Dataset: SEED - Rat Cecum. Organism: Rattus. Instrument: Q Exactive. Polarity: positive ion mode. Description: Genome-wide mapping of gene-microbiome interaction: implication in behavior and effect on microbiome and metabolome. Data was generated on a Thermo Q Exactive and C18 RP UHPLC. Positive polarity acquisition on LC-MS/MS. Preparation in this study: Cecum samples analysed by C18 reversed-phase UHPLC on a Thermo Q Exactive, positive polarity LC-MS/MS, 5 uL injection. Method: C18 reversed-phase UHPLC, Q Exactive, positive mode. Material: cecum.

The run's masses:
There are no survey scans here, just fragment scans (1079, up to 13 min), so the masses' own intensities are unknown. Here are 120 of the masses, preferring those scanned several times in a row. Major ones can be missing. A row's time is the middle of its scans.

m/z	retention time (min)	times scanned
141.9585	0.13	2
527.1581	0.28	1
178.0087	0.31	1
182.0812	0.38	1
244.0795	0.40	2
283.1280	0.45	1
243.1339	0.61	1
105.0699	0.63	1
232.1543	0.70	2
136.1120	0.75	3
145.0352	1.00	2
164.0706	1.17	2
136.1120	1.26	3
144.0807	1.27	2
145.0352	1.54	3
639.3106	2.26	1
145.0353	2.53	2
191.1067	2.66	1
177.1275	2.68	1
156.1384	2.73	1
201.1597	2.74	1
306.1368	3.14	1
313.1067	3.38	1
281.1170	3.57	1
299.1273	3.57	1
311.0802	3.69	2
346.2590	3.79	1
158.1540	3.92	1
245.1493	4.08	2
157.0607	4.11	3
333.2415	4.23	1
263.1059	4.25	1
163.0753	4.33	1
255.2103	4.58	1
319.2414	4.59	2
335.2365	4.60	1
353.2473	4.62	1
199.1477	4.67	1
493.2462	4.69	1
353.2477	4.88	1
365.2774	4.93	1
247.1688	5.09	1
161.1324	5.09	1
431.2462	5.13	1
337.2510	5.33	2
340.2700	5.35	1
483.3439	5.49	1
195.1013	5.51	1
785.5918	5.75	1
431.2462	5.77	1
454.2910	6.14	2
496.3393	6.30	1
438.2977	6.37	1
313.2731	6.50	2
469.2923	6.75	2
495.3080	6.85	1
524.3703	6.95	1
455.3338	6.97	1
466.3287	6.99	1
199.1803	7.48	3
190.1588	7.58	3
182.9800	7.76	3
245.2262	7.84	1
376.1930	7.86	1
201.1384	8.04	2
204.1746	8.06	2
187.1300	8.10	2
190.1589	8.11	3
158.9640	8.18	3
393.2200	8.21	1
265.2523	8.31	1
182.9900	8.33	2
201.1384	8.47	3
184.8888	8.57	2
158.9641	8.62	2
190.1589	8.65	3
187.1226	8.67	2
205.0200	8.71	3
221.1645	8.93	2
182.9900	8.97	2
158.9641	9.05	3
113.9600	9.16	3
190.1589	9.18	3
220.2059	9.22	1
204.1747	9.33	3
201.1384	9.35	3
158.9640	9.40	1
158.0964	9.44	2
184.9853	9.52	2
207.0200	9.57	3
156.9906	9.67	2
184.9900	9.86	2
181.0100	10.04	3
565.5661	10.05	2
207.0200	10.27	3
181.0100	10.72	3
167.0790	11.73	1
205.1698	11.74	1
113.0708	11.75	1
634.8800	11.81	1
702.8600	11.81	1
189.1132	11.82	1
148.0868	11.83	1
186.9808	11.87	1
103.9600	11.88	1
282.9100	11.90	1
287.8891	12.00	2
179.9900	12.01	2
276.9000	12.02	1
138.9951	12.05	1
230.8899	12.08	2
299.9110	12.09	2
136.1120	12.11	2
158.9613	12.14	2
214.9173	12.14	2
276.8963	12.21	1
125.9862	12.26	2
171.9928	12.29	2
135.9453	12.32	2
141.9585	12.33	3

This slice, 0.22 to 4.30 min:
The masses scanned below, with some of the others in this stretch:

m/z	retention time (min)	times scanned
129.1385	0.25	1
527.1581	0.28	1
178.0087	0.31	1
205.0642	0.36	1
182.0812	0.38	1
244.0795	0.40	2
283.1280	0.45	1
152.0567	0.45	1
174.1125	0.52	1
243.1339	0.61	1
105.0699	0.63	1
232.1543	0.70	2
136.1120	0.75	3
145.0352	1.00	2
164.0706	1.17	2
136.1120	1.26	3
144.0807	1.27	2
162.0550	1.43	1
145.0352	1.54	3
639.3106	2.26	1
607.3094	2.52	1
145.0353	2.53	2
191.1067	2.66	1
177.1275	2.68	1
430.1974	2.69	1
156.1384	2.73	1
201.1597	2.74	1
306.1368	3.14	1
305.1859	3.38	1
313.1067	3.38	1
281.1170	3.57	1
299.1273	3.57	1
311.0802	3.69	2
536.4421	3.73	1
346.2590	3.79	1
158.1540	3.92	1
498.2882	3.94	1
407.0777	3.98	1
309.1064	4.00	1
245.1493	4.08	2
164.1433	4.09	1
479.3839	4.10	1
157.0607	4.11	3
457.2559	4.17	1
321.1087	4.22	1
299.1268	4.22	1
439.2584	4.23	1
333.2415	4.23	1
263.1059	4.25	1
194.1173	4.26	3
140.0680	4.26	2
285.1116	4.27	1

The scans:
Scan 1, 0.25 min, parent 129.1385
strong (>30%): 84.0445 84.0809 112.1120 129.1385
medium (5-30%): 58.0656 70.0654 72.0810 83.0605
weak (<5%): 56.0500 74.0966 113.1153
The ion is C7H17N2+.
Peak formulas, by exact mass: 129.1385 = precursor; 112.1120 = C7H14N+ (NH3 lost); 84.0809 = C5H10N+ (C2H7N lost); 72.0810 = C4H10N+ (C3H7N lost); 70.0654 = C4H8N+ (C3H9N lost); 58.0656 = C3H8N+ (C4H9N lost)

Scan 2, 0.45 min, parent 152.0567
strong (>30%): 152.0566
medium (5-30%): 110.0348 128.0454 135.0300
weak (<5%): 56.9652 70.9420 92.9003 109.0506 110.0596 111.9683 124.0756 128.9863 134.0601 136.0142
The ion is C5H6N5O+. Likely class: Imidazopyrimidines.
Peak formulas, by exact mass: 152.0566 = precursor; 135.0300 = C5H3N4O+ (NH3 lost); 110.0348 = C4H4N3O+ (CH2N2 lost)

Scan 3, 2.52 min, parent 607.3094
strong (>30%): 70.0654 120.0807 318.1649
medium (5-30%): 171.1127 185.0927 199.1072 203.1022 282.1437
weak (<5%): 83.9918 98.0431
The ion is C28H43N6O9+.
Peak formulas, by exact mass: 318.1649 = C13H24N3O6+; 203.1022 = C8H15N2O4+; 199.1072 = C9H15N2O3+; 185.0927 = C8H13N2O3+; 171.1127 = C8H15N2O2+; 120.0807 = C8H10N+; 70.0654 = C4H8N+

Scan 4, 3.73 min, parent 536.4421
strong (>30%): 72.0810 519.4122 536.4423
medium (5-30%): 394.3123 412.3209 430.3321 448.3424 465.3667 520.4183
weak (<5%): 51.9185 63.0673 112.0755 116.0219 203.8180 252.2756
C31H58N3O4+; most likely C31H57N3O4 as [M+H]+. No structure assigned. Likely class: Steroids and steroid derivatives.
Peak formulas, by exact mass: 536.4423 = precursor; 465.3667 = C27H49N2O4+ (C4H9N lost); 448.3424 = C27H46NO4+ (C4H12N2 lost); 112.0755 = C6H10NO+; 72.0810 = C4H10N+

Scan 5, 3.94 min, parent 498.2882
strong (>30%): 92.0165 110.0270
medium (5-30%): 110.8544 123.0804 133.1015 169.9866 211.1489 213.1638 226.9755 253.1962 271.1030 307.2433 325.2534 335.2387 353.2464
Tentative composition C26H44NO6S+. Likely class: Steroids and steroid derivatives. This scan alone may not settle the call.
Peak formulas, by exact mass: 353.2464 = C24H33O2+; 325.2534 = C23H33O+; 271.1030 = C16H17NOS+•; 213.1638 = C16H21+; 211.1489 = C16H19+; 133.1015 = C10H13+; 123.0804 = C8H11O+; 110.0270 = C2H8NO2S+; 92.0165 = C2H6NOS+

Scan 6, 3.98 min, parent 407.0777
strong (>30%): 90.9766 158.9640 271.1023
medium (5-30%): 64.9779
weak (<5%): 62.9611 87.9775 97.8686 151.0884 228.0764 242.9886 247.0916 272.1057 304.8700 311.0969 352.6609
Reads as inorganic or metal-containing ion.

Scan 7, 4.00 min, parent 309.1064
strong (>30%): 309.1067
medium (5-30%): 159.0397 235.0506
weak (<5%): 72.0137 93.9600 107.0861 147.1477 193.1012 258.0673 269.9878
Candidate ion formulas, none certain: C14H17N2O6+, score 0.10. By mass alone: 107.0861 C8H11+.

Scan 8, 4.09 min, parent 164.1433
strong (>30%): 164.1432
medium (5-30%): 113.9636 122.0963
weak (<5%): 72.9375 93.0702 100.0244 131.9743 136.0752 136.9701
The ion is C11H18N+.

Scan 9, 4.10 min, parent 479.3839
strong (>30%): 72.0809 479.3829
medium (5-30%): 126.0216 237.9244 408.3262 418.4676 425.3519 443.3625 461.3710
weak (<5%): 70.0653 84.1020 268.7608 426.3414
Likely Putrescine-CA, CC(CCC(=O)NCCCCN)C1CCC2C3C(O)CC4CC(O)CCC4(C)C3CC(O)C12C or a close isomer (C28H50N2O4, [M+H]+). Likely class: Steroids and steroid derivatives.
Chance of each structure for C28H50N2O4 [M+H]+: Putrescine-CA, CC(CCC(=O)NCCCCN)C1CCC2C3C(O)CC4CC(O)CCC4(C)C3CC(O)C12C: 0.23; CC(CCC(=O)NCCCCN)C1C(O)CC2C3C(O)CC4CC(O)CCC4(C)C3CCC21C (in silico): 0.06; none of these: 0.71
Peak formulas, by exact mass: 479.3829 = precursor; 443.3625 = C28H47N2O2+ (2 H2O lost); 425.3519 = C28H45N2O+ (3 H2O lost); 408.3262 = C28H42NO+; 72.0809 = C4H10N+; 70.0653 = C4H8N+

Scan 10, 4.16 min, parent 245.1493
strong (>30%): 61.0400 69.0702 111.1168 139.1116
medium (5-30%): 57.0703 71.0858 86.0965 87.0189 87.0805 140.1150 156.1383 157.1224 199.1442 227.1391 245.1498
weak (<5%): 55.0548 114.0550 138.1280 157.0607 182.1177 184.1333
[M+H]+ of C11H20N2O4; best candidate, uncertain: 2-(carbamoylcarbamoyl)-2-ethyl-3-methylhexanoic acid, CCCC(C)C(CC)(C(=O)O)C(=O)NC(N)=O. Likely class: Carboxylic acids and derivatives.
Chance of each structure for C11H20N2O4 [M+H]+: 2-(carbamoylcarbamoyl)-2-ethyl-3-methylhexanoic acid, CCCC(C)C(CC)(C(=O)O)C(=O)NC(N)=O: 0.67; none of these: 0.33
Peak formulas, by exact mass: 245.1498 = precursor; 227.1391 = C11H19N2O3+ (H2O lost); 199.1442 = C10H19N2O2+ (CH2O2 lost); 184.1333 = C10H18NO2+ (CH3NO2 lost); 182.1177 = C10H16NO2+ (CH5NO2 lost); 157.1224 = C9H17O2+ (C2H4N2O2 lost); 157.0607 = C6H9N2O3+ (C5H12O lost); 156.1383 = C9H18NO+ (C2H3NO3 lost); 139.1116 = C9H15O+; 111.1168 = C8H15+; 87.0805 = C5H11O+; 87.0189 = C2H3N2O2+; 86.0965 = C5H12N+; 71.0858 = C5H11+; 69.0702 = C5H9+; 57.0703 = C4H9+

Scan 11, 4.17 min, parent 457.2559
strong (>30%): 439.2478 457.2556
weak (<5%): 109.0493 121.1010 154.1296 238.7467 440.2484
The ion is C25H38NaO6+. This scan alone may not settle the call.

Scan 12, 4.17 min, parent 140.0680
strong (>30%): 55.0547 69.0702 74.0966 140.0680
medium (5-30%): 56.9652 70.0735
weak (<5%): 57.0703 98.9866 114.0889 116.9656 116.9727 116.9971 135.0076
Tentatively Amyl nitrite, CC(C)CCON=O or a related isomer (C5H11NO2, [M+Na]+).
Peak formulas, by exact mass: 140.0680 = precursor; 69.0702 = C5H9+ (H2NNaO2 lost); 57.0703 = C4H9+ (CH2NNaO2 lost); 55.0547 = C4H7+ (CH4NNaO2 lost)

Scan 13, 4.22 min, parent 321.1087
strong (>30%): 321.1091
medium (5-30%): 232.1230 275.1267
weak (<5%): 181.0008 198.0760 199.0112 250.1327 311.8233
Tentative composition C18H18NaO4+. This scan alone may not settle the call.

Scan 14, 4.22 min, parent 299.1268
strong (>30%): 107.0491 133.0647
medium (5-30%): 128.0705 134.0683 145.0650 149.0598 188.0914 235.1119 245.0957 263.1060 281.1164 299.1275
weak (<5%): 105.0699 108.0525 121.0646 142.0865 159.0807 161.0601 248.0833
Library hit: Enterolactone; C18H18O4; [M+H]+; O=C1OCC(Cc2cccc(O)c2)C1Cc1cccc(O)c1. Belongs to Lignans, neolignans and related compounds > Furanoid lignans.
Peak formulas, by exact mass: 299.1275 = precursor; 281.1164 = C18H17O3+ (H2O lost); 263.1060 = C18H15O2+ (2 H2O lost); 245.0957 = C18H13O+ (3 H2O lost); 235.1119 = C17H15O+ (CH2O2 + H2O lost); 161.0601 = C10H9O2+; 159.0807 = C11H11O+; 149.0598 = C9H9O2+; 145.0650 = C10H9O+; 133.0647 = C9H9O+; 121.0646 = C8H9O+; 107.0491 = C7H7O+ (*Cc1cccc(O)c1); 105.0699 = C8H9+

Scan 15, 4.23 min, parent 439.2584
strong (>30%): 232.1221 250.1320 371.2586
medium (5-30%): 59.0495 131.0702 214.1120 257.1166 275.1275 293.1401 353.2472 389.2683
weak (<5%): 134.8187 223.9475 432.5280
By mass alone: 131.0702 C6H11O3+, 59.0495 C3H7O+.

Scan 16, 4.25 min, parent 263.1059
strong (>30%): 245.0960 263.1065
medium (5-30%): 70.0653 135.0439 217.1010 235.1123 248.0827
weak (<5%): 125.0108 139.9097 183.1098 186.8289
Appears at about the same time as scan 14, and the two masses fit one molecule, C18H18O4, as [M+H]+ there and [M+H-2H2O]+ here. Going by this scan only: Candidate ion formulas, none certain: C10H19N2O4S+, score 0.41. Mass differences fit H2O to 245.0960, CO to 235.1123, CH2O2 to 217.1010. By mass alone: 70.0653 C4H8N+.

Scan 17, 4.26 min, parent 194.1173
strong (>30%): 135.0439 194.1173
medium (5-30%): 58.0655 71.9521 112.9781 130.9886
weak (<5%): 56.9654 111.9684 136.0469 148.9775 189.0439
C11H16NO2+; most likely C11H16NO2 as [M]+. No structure assigned.
Chance of each structure for C11H16NO2 [M]+: (4-carboxyphenyl)methyl-trimethylazanium, C[N+](C)(C)Cc1ccc(C(=O)O)cc1: 0.48; (3-carboxyphenyl)methyl-trimethylazanium, C[N+](C)(C)Cc1cccc(C(=O)O)c1: 0.03; none of these: 0.49
Peak formulas, by exact mass: 194.1173 = precursor; 135.0439 = C8H7O2+ (C3H9N lost); 58.0655 = C3H8N+

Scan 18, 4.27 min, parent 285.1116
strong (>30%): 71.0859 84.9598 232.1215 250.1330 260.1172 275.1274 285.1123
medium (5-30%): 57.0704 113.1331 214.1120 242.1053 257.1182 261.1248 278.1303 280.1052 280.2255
Likely calcium adduct ion: CaC11H21N2O4+.

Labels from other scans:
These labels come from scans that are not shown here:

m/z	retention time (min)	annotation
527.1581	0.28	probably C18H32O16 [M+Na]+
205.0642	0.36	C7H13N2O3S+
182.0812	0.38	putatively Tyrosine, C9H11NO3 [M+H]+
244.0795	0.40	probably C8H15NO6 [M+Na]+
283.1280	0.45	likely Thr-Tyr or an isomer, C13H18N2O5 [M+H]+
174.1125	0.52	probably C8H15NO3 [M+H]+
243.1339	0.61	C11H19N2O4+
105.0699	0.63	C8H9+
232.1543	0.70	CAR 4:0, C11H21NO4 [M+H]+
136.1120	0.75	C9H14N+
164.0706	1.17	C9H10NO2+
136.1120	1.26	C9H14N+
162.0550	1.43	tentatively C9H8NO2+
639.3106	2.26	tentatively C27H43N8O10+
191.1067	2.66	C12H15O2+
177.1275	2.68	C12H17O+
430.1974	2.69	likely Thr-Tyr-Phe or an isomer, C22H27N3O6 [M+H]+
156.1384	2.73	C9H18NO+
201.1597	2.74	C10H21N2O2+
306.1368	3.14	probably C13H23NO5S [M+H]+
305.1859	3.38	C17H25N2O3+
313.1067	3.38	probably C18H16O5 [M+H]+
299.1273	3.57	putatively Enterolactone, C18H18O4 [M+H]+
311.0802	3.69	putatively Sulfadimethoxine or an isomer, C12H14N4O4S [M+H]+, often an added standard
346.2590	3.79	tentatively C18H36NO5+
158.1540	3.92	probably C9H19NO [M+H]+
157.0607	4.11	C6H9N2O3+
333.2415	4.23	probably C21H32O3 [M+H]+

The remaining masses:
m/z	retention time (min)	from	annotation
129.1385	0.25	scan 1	C7H17N2+
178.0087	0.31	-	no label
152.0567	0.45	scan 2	C5H6N5O+
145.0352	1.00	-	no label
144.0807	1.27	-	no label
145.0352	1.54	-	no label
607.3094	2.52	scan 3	C28H43N6O9+
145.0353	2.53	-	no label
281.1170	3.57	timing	probably [M+H-H2O]+ of the molecule that gives 299.1273 (putatively Enterolactone)
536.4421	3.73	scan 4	probably C31H57N3O4 [M+H]+
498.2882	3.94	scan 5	tentatively C26H44NO6S+
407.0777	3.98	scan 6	probably an inorganic or metal-containing ion
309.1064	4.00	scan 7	no label
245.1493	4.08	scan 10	tentatively 2-(carbamoylcarbamoyl)-2-ethyl-3-methylhexanoic acid, C11H20N2O4 [M+H]+
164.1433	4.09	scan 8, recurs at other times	probably C11H18N+ (perhaps background, or a peak's tail)
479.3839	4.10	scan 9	likely Putrescine-CA or an isomer, C28H50N2O4 [M+H]+
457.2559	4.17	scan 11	probably C25H38NaO6+
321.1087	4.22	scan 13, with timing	probably [M+Na]+ of the molecule that gives 299.1268 (putatively Enterolactone)
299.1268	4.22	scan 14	putatively Enterolactone, C18H18O4 [M+H]+
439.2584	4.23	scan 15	no label
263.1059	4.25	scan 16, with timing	probably [M+H-2H2O]+ of the molecule that gives 299.1268 (putatively Enterolactone)
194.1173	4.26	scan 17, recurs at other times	probably C11H16NO2 [M]+ (perhaps background, or a peak's tail)
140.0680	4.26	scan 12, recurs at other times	tentatively Amyl nitrite or an isomer, C5H11NO2 [M+Na]+ (perhaps background, or a peak's tail)
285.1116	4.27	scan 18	probably a calcium adduct ion

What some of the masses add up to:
- At 3.57 min, 2 masses probably come from one molecule, putatively Enterolactone (C18H18O4): 299.1273 [M+H]+ and 281.1170 [M+H-H2O]+.
- At 4.22 min, 3 masses probably come from one molecule, putatively Enterolactone (C18H18O4): 299.1268 [M+H]+, 321.1087 [M+Na]+ and 263.1059 [M+H-2H2O]+.